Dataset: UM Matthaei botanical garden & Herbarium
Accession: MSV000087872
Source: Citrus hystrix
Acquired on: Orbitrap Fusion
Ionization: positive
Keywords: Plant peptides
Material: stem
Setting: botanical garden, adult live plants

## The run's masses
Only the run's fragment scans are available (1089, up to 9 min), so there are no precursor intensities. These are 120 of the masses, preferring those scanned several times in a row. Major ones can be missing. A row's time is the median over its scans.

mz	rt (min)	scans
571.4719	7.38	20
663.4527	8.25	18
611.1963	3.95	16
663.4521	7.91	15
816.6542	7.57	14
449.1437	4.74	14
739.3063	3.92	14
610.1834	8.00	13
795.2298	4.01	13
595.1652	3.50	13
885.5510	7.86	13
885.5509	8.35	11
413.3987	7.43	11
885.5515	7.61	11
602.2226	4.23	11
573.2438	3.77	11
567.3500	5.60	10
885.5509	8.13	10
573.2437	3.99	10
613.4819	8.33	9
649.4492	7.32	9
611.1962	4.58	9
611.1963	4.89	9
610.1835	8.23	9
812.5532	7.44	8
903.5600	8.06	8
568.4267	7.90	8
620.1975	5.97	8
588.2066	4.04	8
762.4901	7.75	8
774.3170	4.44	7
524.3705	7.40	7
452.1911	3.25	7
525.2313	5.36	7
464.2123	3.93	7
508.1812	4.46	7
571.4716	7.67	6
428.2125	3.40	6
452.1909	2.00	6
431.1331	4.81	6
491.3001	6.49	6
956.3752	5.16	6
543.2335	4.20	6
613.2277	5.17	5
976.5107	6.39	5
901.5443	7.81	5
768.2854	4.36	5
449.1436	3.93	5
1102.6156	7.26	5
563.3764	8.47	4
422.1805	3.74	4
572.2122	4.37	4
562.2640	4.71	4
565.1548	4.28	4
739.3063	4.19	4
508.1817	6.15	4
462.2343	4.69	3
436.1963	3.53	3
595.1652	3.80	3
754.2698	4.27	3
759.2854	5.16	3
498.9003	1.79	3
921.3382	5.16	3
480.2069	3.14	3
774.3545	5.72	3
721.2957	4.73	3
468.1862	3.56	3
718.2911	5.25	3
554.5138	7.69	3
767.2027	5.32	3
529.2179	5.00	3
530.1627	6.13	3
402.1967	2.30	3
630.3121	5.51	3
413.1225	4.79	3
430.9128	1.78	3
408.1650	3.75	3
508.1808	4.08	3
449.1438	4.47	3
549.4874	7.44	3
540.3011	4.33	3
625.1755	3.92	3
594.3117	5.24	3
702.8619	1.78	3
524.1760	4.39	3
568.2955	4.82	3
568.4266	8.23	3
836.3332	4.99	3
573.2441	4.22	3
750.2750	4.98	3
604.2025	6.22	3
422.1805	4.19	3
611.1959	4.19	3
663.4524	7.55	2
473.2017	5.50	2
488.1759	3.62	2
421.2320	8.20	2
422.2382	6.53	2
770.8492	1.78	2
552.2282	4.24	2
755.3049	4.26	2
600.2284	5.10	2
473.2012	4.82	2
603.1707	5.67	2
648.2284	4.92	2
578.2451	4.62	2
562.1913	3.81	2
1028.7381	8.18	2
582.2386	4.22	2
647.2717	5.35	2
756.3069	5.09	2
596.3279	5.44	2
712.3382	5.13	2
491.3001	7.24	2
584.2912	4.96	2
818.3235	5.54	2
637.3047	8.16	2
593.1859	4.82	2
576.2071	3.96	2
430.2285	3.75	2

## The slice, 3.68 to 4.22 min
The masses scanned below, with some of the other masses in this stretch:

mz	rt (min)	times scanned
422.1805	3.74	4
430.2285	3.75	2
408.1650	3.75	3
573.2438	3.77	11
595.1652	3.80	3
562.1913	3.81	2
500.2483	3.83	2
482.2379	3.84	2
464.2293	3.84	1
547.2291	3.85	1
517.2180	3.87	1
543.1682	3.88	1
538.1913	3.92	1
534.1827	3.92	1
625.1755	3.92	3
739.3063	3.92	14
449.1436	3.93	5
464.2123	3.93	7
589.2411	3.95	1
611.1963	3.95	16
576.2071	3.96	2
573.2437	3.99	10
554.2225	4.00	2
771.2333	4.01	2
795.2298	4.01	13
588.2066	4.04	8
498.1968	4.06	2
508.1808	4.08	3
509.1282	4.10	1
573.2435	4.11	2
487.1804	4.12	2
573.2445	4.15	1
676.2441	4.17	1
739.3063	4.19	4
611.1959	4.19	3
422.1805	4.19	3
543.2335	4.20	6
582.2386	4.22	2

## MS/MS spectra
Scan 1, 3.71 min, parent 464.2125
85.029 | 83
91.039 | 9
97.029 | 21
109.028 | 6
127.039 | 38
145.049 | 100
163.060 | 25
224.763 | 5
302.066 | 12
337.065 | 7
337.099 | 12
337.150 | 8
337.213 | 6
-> C20H34NO11+; most likely C20H30O11 as [M+NH4]+. No structure assigned. (p = 0.98). Likely class: Organooxygen compounds.
Structure candidates for C20H30O11 [M+NH4]+, most likely first:
- OCC1OC(OCC2OC(OCCc3ccccc3)C(O)C(O)C2O)C(O)C(O)C1O 0.13
- Phenethyl sophoroside, OCC1OC(OC2C(OCCc3ccccc3)OC(CO)C(O)C2O)C(O)C(O)C1O 0.07
- other 0.80
Peak assignments:
- 337.099 C12H19NO10+•
- 163.060 C6H11O5+
- 145.049 C6H9O4+
- 127.039 C6H7O3+
- 109.028 C6H5O2+
- 97.029 C5H5O2+
- 91.039 C3H7O3+
- 85.029 C4H5O2+

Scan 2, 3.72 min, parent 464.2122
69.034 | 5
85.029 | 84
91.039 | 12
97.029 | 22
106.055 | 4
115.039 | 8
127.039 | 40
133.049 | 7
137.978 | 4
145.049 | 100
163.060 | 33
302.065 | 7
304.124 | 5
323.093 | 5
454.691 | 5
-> C20H34NO11+; most likely C20H30O11 as [M+NH4]+. No structure assigned. (p = 0.98). Likely class: Organooxygen compounds.
Structure candidates for C20H30O11 [M+NH4]+, most likely first:
- OCC1OC(OCC2OC(OCCc3ccccc3)C(O)C(O)C2O)C(O)C(O)C1O 0.13
- Phenethyl sophoroside, OCC1OC(OC2C(OCCc3ccccc3)OC(CO)C(O)C2O)C(O)C(O)C1O 0.07
- other 0.80
Peak assignments:
- 304.124 C9H22NO10+ loss of C11H12O
- 163.060 C6H11O5+
- 145.049 C6H9O4+
- 133.049 C5H9O4+
- 127.039 C6H7O3+
- 115.039 C5H7O3+
- 97.029 C5H5O2+
- 91.039 C3H7O3+
- 85.029 C4H5O2+
- 69.034 C4H5O+

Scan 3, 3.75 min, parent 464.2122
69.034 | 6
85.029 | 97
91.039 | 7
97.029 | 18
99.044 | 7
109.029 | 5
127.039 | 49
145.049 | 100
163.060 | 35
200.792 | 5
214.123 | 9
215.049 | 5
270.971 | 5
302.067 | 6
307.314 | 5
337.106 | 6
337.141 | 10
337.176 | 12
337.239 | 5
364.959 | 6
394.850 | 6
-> C20H34NO11+; most likely C20H30O11 as [M+NH4]+. No structure assigned. (p = 0.97). Likely class: Organooxygen compounds.
Structure candidates for C20H30O11 [M+NH4]+, most likely first:
- OCC1OC(OCC2OC(OCCc3ccccc3)C(O)C(O)C2O)C(O)C(O)C1O 0.13
- Phenethyl sophoroside, OCC1OC(OC2C(OCCc3ccccc3)OC(CO)C(O)C2O)C(O)C(O)C1O 0.07
- other 0.80
Peak assignments:
- 214.123 C14H16NO+
- 163.060 C6H11O5+
- 145.049 C6H9O4+
- 127.039 C6H7O3+
- 109.029 C6H5O2+
- 99.044 C5H7O2+
- 97.029 C5H5O2+
- 91.039 C3H7O3+
- 85.029 C4H5O2+
- 69.034 C4H5O+

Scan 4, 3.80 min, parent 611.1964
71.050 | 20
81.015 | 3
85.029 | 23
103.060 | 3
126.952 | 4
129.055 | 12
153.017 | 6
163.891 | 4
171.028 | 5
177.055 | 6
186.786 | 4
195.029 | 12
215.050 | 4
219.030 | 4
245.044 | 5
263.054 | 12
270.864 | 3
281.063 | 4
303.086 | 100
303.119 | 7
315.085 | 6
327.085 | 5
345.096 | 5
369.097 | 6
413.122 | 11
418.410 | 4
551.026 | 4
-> Putatively Neohesperidin (C28H34O15, [M+H]+): COc1ccc(C2CC(=O)c3c(O)cc(OC4OC(CO)C(O)C(O)C4OC4OC(C)C(O)C(O)C4O)cc3O2)cc1O The isomer Hesperidin (COc1ccc(C2CC(=O)c3c(O)cc(OC4OC(COC5OC(C)C(O)C(O)C5O)C(O)C(O)C4O)cc3O2)cc1O) fits about as well. Compound class: Phenylpropanoids and polyketides / Flavonoids.
Peak assignments:
- 413.122 C22H21O8+ loss of C6H14O7
- 369.097 C20H17O7+
- 345.096 C18H17O7+
- 315.085 C17H15O6+
- 303.086 C16H15O6+
- 263.054 C13H11O6+
- 245.044 C13H9O5+
- 195.029 C9H7O5+
- 177.055 C10H9O3+
- 171.028 C7H7O5+
- 153.017 C7H5O4+
- 129.055 C6H9O3+
- 85.029 C4H5O2+
- 71.050 C4H7O+

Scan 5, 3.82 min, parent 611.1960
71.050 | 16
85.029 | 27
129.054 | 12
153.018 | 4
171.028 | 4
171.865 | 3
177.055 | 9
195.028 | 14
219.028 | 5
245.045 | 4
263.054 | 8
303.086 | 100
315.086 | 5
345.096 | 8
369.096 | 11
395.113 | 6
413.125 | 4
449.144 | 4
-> Neutral formula C28H34O15 ([M+H]+); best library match Neohesperidin, SMILES COc1ccc(C2CC(=O)c3c(O)cc(OC4OC(CO)C(O)C(O)C4OC4OC(C)C(O)C(O)C4O)cc3O2)cc1O. The isomer Hesperidin (COc1ccc(C2CC(=O)c3c(O)cc(OC4OC(COC5OC(C)C(O)C(O)C5O)C(O)C(O)C4O)cc3O2)cc1O) fits about as well. Class: Phenylpropanoids and polyketides > Flavonoids.
Peak assignments:
- 449.144 C22H25O10+ loss of C6H10O5
- 369.096 C20H17O7+
- 345.096 C18H17O7+
- 315.086 C17H15O6+
- 303.086 C16H15O6+
- 263.054 C13H11O6+
- 219.028 C11H7O5+
- 195.028 C9H7O5+
- 177.055 C10H9O3+
- 171.028 C7H7O5+
- 153.018 C7H5O4+
- 129.054 C6H9O3+
- 85.029 C4H5O2+
- 71.050 C4H7O+

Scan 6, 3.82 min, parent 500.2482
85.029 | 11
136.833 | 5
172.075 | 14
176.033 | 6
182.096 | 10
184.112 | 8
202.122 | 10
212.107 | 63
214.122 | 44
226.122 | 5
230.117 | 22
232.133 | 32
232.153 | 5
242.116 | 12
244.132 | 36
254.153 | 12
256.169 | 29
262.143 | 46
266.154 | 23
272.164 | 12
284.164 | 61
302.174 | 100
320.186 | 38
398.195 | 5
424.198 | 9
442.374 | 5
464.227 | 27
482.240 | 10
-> C24H38NO10+; most likely C24H37NO10 as [M+H]+. No structure assigned. (p = 0.95).
Peak assignments:
- 464.227 C24H34NO8+ loss of 2 H2O
- 424.198 C21H30NO8+ loss of C3H8O2
- 398.195 C23H28NO5+
- 320.186 C18H26NO4+ loss of C6H12O6
- 302.174 C18H24NO3+ loss of C6H14O7
- 272.164 C17H22NO2+
- 266.154 C18H20NO+
- 262.143 C15H20NO3+
- 256.169 C17H22NO+
- 254.153 C17H20NO+
- 244.132 C15H18NO2+
- 232.133 C14H18NO2+
- 230.117 C14H16NO2+
- 226.122 C15H16NO+
- 214.122 C14H16NO+
- 212.107 C14H14NO+
- 202.122 C13H16NO+
- 184.112 C13H14N+
- 182.096 C13H12N+
- 176.033 C9H6NO3+
- 172.075 C11H10NO+
- 85.029 C4H5O2+

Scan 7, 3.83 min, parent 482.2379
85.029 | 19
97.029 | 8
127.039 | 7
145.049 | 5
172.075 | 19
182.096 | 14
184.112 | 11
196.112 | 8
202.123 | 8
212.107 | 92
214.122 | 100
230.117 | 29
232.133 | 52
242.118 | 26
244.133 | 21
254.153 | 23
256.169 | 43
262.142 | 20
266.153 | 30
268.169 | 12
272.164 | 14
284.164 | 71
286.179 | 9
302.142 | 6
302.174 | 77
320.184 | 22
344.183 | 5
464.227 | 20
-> Appears at about the same time as scan 6, and together they fit one molecule, C24H37NO10, as [M+H]+ there and [M+H-H2O]+ here. The ion is then C24H36NO9+.
Peak assignments:
- 464.227 C24H34NO8+ loss of H2O
- 320.184 C18H26NO4+ loss of C6H10O5
- 302.174 C18H24NO3+ loss of C6H12O6
- 286.179 C18H24NO2+ loss of C6H12O7
- 284.164 C18H22NO2+ loss of C6H14O7
- 272.164 C17H22NO2+
- 268.169 C18H22NO+
- 256.169 C17H22NO+
- 254.153 C17H20NO+
- 244.133 C15H18NO2+
- 242.118 C15H16NO2+
- 232.133 C14H18NO2+
- 230.117 C14H16NO2+
- 214.122 C14H16NO+
- 212.107 C14H14NO+
- 202.123 C13H16NO+
- 196.112 C14H14N+
- 184.112 C13H14N+
- 182.096 C13H12N+
- 172.075 C11H10NO+
- 145.049 C6H9O4+
- 127.039 C6H7O3+
- 97.029 C5H5O2+
- 85.029 C4H5O2+

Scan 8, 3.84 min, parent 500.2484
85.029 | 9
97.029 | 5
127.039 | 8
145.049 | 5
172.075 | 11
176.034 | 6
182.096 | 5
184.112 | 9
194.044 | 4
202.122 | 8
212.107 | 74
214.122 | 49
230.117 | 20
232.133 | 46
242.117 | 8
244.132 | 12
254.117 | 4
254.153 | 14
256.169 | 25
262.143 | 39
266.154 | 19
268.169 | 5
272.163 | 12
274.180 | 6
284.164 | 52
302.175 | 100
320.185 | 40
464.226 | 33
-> C24H38NO10+; most likely C24H37NO10 as [M+H]+. No structure assigned. (p = 0.93).
Peak assignments:
- 464.226 C24H34NO8+ loss of 2 H2O
- 320.185 C18H26NO4+ loss of C6H12O6
- 302.175 C18H24NO3+ loss of C6H14O7
- 274.180 C17H24NO2+
- 272.163 C17H22NO2+
- 268.169 C18H22NO+
- 266.154 C18H20NO+
- 262.143 C15H20NO3+
- 256.169 C17H22NO+
- 254.153 C17H20NO+
- 244.132 C15H18NO2+
- 242.117 C15H16NO2+
- 232.133 C14H18NO2+
- 230.117 C14H16NO2+
- 214.122 C14H16NO+
- 212.107 C14H14NO+
- 202.122 C13H16NO+
- 194.044 C9H8NO4+
- 184.112 C13H14N+
- 182.096 C13H12N+
- 176.034 C9H6NO3+
- 172.075 C11H10NO+
- 145.049 C6H9O4+
- 127.039 C6H7O3+
- 97.029 C5H5O2+
- 85.029 C4H5O2+

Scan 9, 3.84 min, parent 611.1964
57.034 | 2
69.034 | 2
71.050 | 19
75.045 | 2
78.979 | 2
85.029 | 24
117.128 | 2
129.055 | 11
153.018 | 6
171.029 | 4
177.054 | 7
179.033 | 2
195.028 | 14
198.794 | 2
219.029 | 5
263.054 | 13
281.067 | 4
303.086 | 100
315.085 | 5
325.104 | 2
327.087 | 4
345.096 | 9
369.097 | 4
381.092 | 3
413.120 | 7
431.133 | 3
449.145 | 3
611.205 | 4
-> Neutral formula C28H34O15 ([M+H]+); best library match Neohesperidin, SMILES COc1ccc(C2CC(=O)c3c(O)cc(OC4OC(CO)C(O)C(O)C4OC4OC(C)C(O)C(O)C4O)cc3O2)cc1O. Ambiguous: Hesperidin (COc1ccc(C2CC(=O)c3c(O)cc(OC4OC(COC5OC(C)C(O)C(O)C5O)C(O)C(O)C4O)cc3O2)cc1O) fits too. Compound class: Flavonoids.
Peak assignments:
- 449.145 C22H25O10+ loss of C6H10O5
- 431.133 C22H23O9+ loss of C6H12O6
- 369.097 C20H17O7+
- 345.096 C18H17O7+
- 327.087 C18H15O6+
- 315.085 C17H15O6+
- 303.086 C16H15O6+
- 263.054 C13H11O6+
- 219.029 C11H7O5+
- 195.028 C9H7O5+
- 177.054 C10H9O3+
- 171.029 C7H7O5+
- 153.018 C7H5O4+
- 129.055 C6H9O3+
- 85.029 C4H5O2+
- 75.045 C3H7O2+
- 71.050 C4H7O+
- 69.034 C4H5O+
- 57.034 C3H5O+

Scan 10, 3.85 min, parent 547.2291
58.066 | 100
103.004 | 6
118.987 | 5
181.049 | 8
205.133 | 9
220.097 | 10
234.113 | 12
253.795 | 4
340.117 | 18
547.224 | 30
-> C27H35N2O10+; most likely C27H34N2O10 as [M+H]+. No structure assigned. This scan alone may not settle the call. (p = 0.78).
Structure candidates for C27H34N2O10 [M+H]+, most likely first:
- C=CC1C(OC2OC(CO)C(O)C(O)C2O)OC=C(C(=O)OC)C1CC1NCCc2c1[nH]c1ccc(O)cc21 0.19
- other 0.81
Peak assignments:
- 547.224 precursor
- 340.117 C19H18NO5+
- 234.113 C13H16NO3+
- 220.097 C12H14NO3+
- 205.133 C12H17N2O+
- 181.049 C9H9O4+
- 58.066 C3H8N+

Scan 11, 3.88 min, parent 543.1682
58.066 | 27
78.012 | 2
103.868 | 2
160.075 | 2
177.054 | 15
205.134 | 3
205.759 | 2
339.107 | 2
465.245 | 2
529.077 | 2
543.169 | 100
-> Ion formula C22H32NaO14+; adduct and structure open. This scan alone may not settle the call.

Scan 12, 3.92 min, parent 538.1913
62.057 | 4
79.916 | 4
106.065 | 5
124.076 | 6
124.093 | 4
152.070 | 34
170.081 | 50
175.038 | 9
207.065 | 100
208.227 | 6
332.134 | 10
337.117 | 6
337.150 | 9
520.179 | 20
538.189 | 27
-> C25H32NO12+; most likely C25H31NO12 as [M+H]+. No structure assigned. (p = 0.97).
Structure candidates for C25H31NO12 [M+H]+, most likely first:
- COc1cc(C=CC(=O)OCC2OC(OCc3cnc(C)c(O)c3CO)C(O)C(O)C2O)cc(OC)c1O (in silico) 0.19
- other 0.81
Peak assignments:
- 538.189 precursor
- 332.134 C14H22NO8+
- 207.065 C11H11O4+
- 175.038 C10H7O3+
- 170.081 C8H12NO3+
- 152.070 C8H10NO2+
- 124.076 C7H10NO+
- 106.065 C7H8N+

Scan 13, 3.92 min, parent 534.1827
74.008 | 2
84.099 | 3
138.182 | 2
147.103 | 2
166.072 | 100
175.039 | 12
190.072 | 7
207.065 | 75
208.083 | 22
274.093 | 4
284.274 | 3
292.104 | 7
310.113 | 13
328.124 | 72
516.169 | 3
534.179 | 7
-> Fragments with one fitting formula: 166.072 C6H8N5O+. Formula candidates: C23H28N5O10+ 0.50; C23H36NO9S2+ 0.11. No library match.

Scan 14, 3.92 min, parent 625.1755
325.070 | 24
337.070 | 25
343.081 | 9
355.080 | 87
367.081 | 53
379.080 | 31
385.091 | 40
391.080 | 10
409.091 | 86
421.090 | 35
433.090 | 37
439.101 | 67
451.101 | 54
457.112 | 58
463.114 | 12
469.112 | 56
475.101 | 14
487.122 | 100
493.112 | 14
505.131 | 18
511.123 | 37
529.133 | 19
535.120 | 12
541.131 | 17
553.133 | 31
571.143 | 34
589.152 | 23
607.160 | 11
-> Ion formula C28H33O16+; adduct and structure open. (p = 1.00).
Peak assignments:
- 571.143 C28H27O13+ loss of 3 H2O
- 553.133 C28H25O12+
- 529.133 C26H25O12+
- 511.123 C26H23O11+
- 493.112 C26H21O10+
- 487.122 C24H23O11+ loss of C4H10O5
- 475.101 C26H19O9+
- 457.112 C23H21O10+ loss of C5H12O6
- 385.091 C20H17O8+
- 367.081 C20H15O7+
- 355.080 C19H15O7+
- 343.081 C18H15O7+
- 337.070 C19H13O6+
- 325.070 C18H13O6+

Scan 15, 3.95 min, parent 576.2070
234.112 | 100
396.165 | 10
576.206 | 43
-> C26H35NNaO12+; most likely C26H35NO12 as [M+Na]+. No structure assigned. This ion alone may not settle the call. (p = 0.82).
Peak assignments:
- 576.206 precursor
- 396.165 C19H26NO8+ loss of C7H9NaO4
- 234.112 C13H16NO3+

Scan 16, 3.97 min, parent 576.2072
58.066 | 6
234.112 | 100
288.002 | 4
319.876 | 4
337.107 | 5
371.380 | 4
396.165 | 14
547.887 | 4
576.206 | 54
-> C26H35NNaO12+; most likely C26H35NO12 as [M+Na]+. No structure assigned. This ion alone may not settle the call. (p = 0.80).
Peak assignments:
- 576.206 precursor
- 396.165 C19H26NO8+ loss of C7H9NaO4
- 234.112 C13H16NO3+
- 58.066 C3H8N+

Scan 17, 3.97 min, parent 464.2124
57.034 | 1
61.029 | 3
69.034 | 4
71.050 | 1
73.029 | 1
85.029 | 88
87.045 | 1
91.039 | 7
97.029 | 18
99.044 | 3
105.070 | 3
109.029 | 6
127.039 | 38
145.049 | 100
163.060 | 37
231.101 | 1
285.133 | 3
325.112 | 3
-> C20H34NO11+; most likely C20H30O11 as [M+NH4]+. No structure assigned. (p = 1.00). Likely class: Organooxygen compounds.
Structure candidates for C20H30O11 [M+NH4]+, most likely first:
- OCC1OC(OCC2OC(OCCc3ccccc3)C(O)C(O)C2O)C(O)C(O)C1O 0.13
- Phenethyl sophoroside, OCC1OC(OC2C(OCCc3ccccc3)OC(CO)C(O)C2O)C(O)C(O)C1O 0.07
- other 0.80
Peak assignments:
- 163.060 C6H11O5+
- 145.049 C6H9O4+
- 127.039 C6H7O3+
- 109.029 C6H5O2+
- 97.029 C5H5O2+
- 91.039 C3H7O3+
- 85.029 C4H5O2+

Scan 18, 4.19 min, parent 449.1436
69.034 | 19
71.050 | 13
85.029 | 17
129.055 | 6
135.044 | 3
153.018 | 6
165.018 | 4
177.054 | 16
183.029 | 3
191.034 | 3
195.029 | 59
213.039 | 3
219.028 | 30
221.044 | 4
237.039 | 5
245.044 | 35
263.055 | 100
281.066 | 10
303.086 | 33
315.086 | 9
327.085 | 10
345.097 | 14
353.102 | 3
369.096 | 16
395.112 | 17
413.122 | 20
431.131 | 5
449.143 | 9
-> Ion formula C22H25O10+; adduct and structure open. (p = 1.00). Likely class: Flavonoids.
Peak assignments:
- 449.143 precursor
- 413.122 C22H21O8+ loss of 2 H2O
- 395.112 C22H19O7+ loss of 3 H2O
- 369.096 C20H17O7+
- 345.097 C18H17O7+ loss of C4H8O3
- 327.085 C18H15O6+ loss of C4H10O4
- 315.086 C17H15O6+ loss of C5H10O4
- 303.086 C16H15O6+ loss of C6H10O4
- 281.066 C13H13O7+ loss of C9H12O3
- 263.055 C13H11O6+ loss of C9H14O4
- 245.044 C13H9O5+
- 237.039 C11H9O6+
- 219.028 C11H7O5+
- 195.029 C9H7O5+
- 177.054 C10H9O3+
- 165.018 C8H5O4+
- 153.018 C7H5O4+
- 129.055 C6H9O3+
- 85.029 C4H5O2+
- 71.050 C4H7O+
- 69.034 C4H5O+

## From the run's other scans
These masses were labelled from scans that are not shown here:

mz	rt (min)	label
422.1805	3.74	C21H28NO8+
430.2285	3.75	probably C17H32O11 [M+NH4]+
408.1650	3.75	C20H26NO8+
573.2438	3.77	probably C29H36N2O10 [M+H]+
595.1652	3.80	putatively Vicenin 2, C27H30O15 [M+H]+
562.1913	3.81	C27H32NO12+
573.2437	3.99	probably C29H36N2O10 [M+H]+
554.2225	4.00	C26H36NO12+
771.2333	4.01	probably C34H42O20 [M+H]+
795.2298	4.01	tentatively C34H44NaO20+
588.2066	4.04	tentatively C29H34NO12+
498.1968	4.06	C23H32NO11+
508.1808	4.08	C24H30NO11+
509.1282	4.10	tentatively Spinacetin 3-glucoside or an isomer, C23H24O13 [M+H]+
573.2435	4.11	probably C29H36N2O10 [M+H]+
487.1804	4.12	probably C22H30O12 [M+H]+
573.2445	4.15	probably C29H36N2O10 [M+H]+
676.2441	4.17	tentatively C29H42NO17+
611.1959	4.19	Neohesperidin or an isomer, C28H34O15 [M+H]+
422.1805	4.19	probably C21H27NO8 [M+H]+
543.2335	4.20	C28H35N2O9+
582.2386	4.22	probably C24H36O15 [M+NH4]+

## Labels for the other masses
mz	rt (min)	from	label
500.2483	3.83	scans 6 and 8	probably C24H37NO10 [M+H]+
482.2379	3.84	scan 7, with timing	probably [M+H-H2O]+ of the molecule that gives 500.2483 (C24H37NO10)
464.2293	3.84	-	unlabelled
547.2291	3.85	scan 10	probably C27H34N2O10 [M+H]+
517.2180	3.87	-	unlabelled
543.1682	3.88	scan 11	probably C22H32NaO14+
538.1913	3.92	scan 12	probably C25H31NO12 [M+H]+
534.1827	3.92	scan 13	unlabelled
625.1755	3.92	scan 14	C28H33O16+
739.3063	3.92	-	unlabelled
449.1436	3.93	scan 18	C22H25O10+
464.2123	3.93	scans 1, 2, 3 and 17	probably C20H30O11 [M+NH4]+
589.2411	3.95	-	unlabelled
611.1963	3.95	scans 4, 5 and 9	putatively Neohesperidin or an isomer, C28H34O15 [M+H]+
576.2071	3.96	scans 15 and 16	probably C26H35NO12 [M+Na]+
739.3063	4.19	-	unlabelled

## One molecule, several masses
- At 3.83 min, 2 masses probably come from one molecule, C24H37NO10: 500.2483 [M+H]+ and 482.2379 [M+H-H2O]+.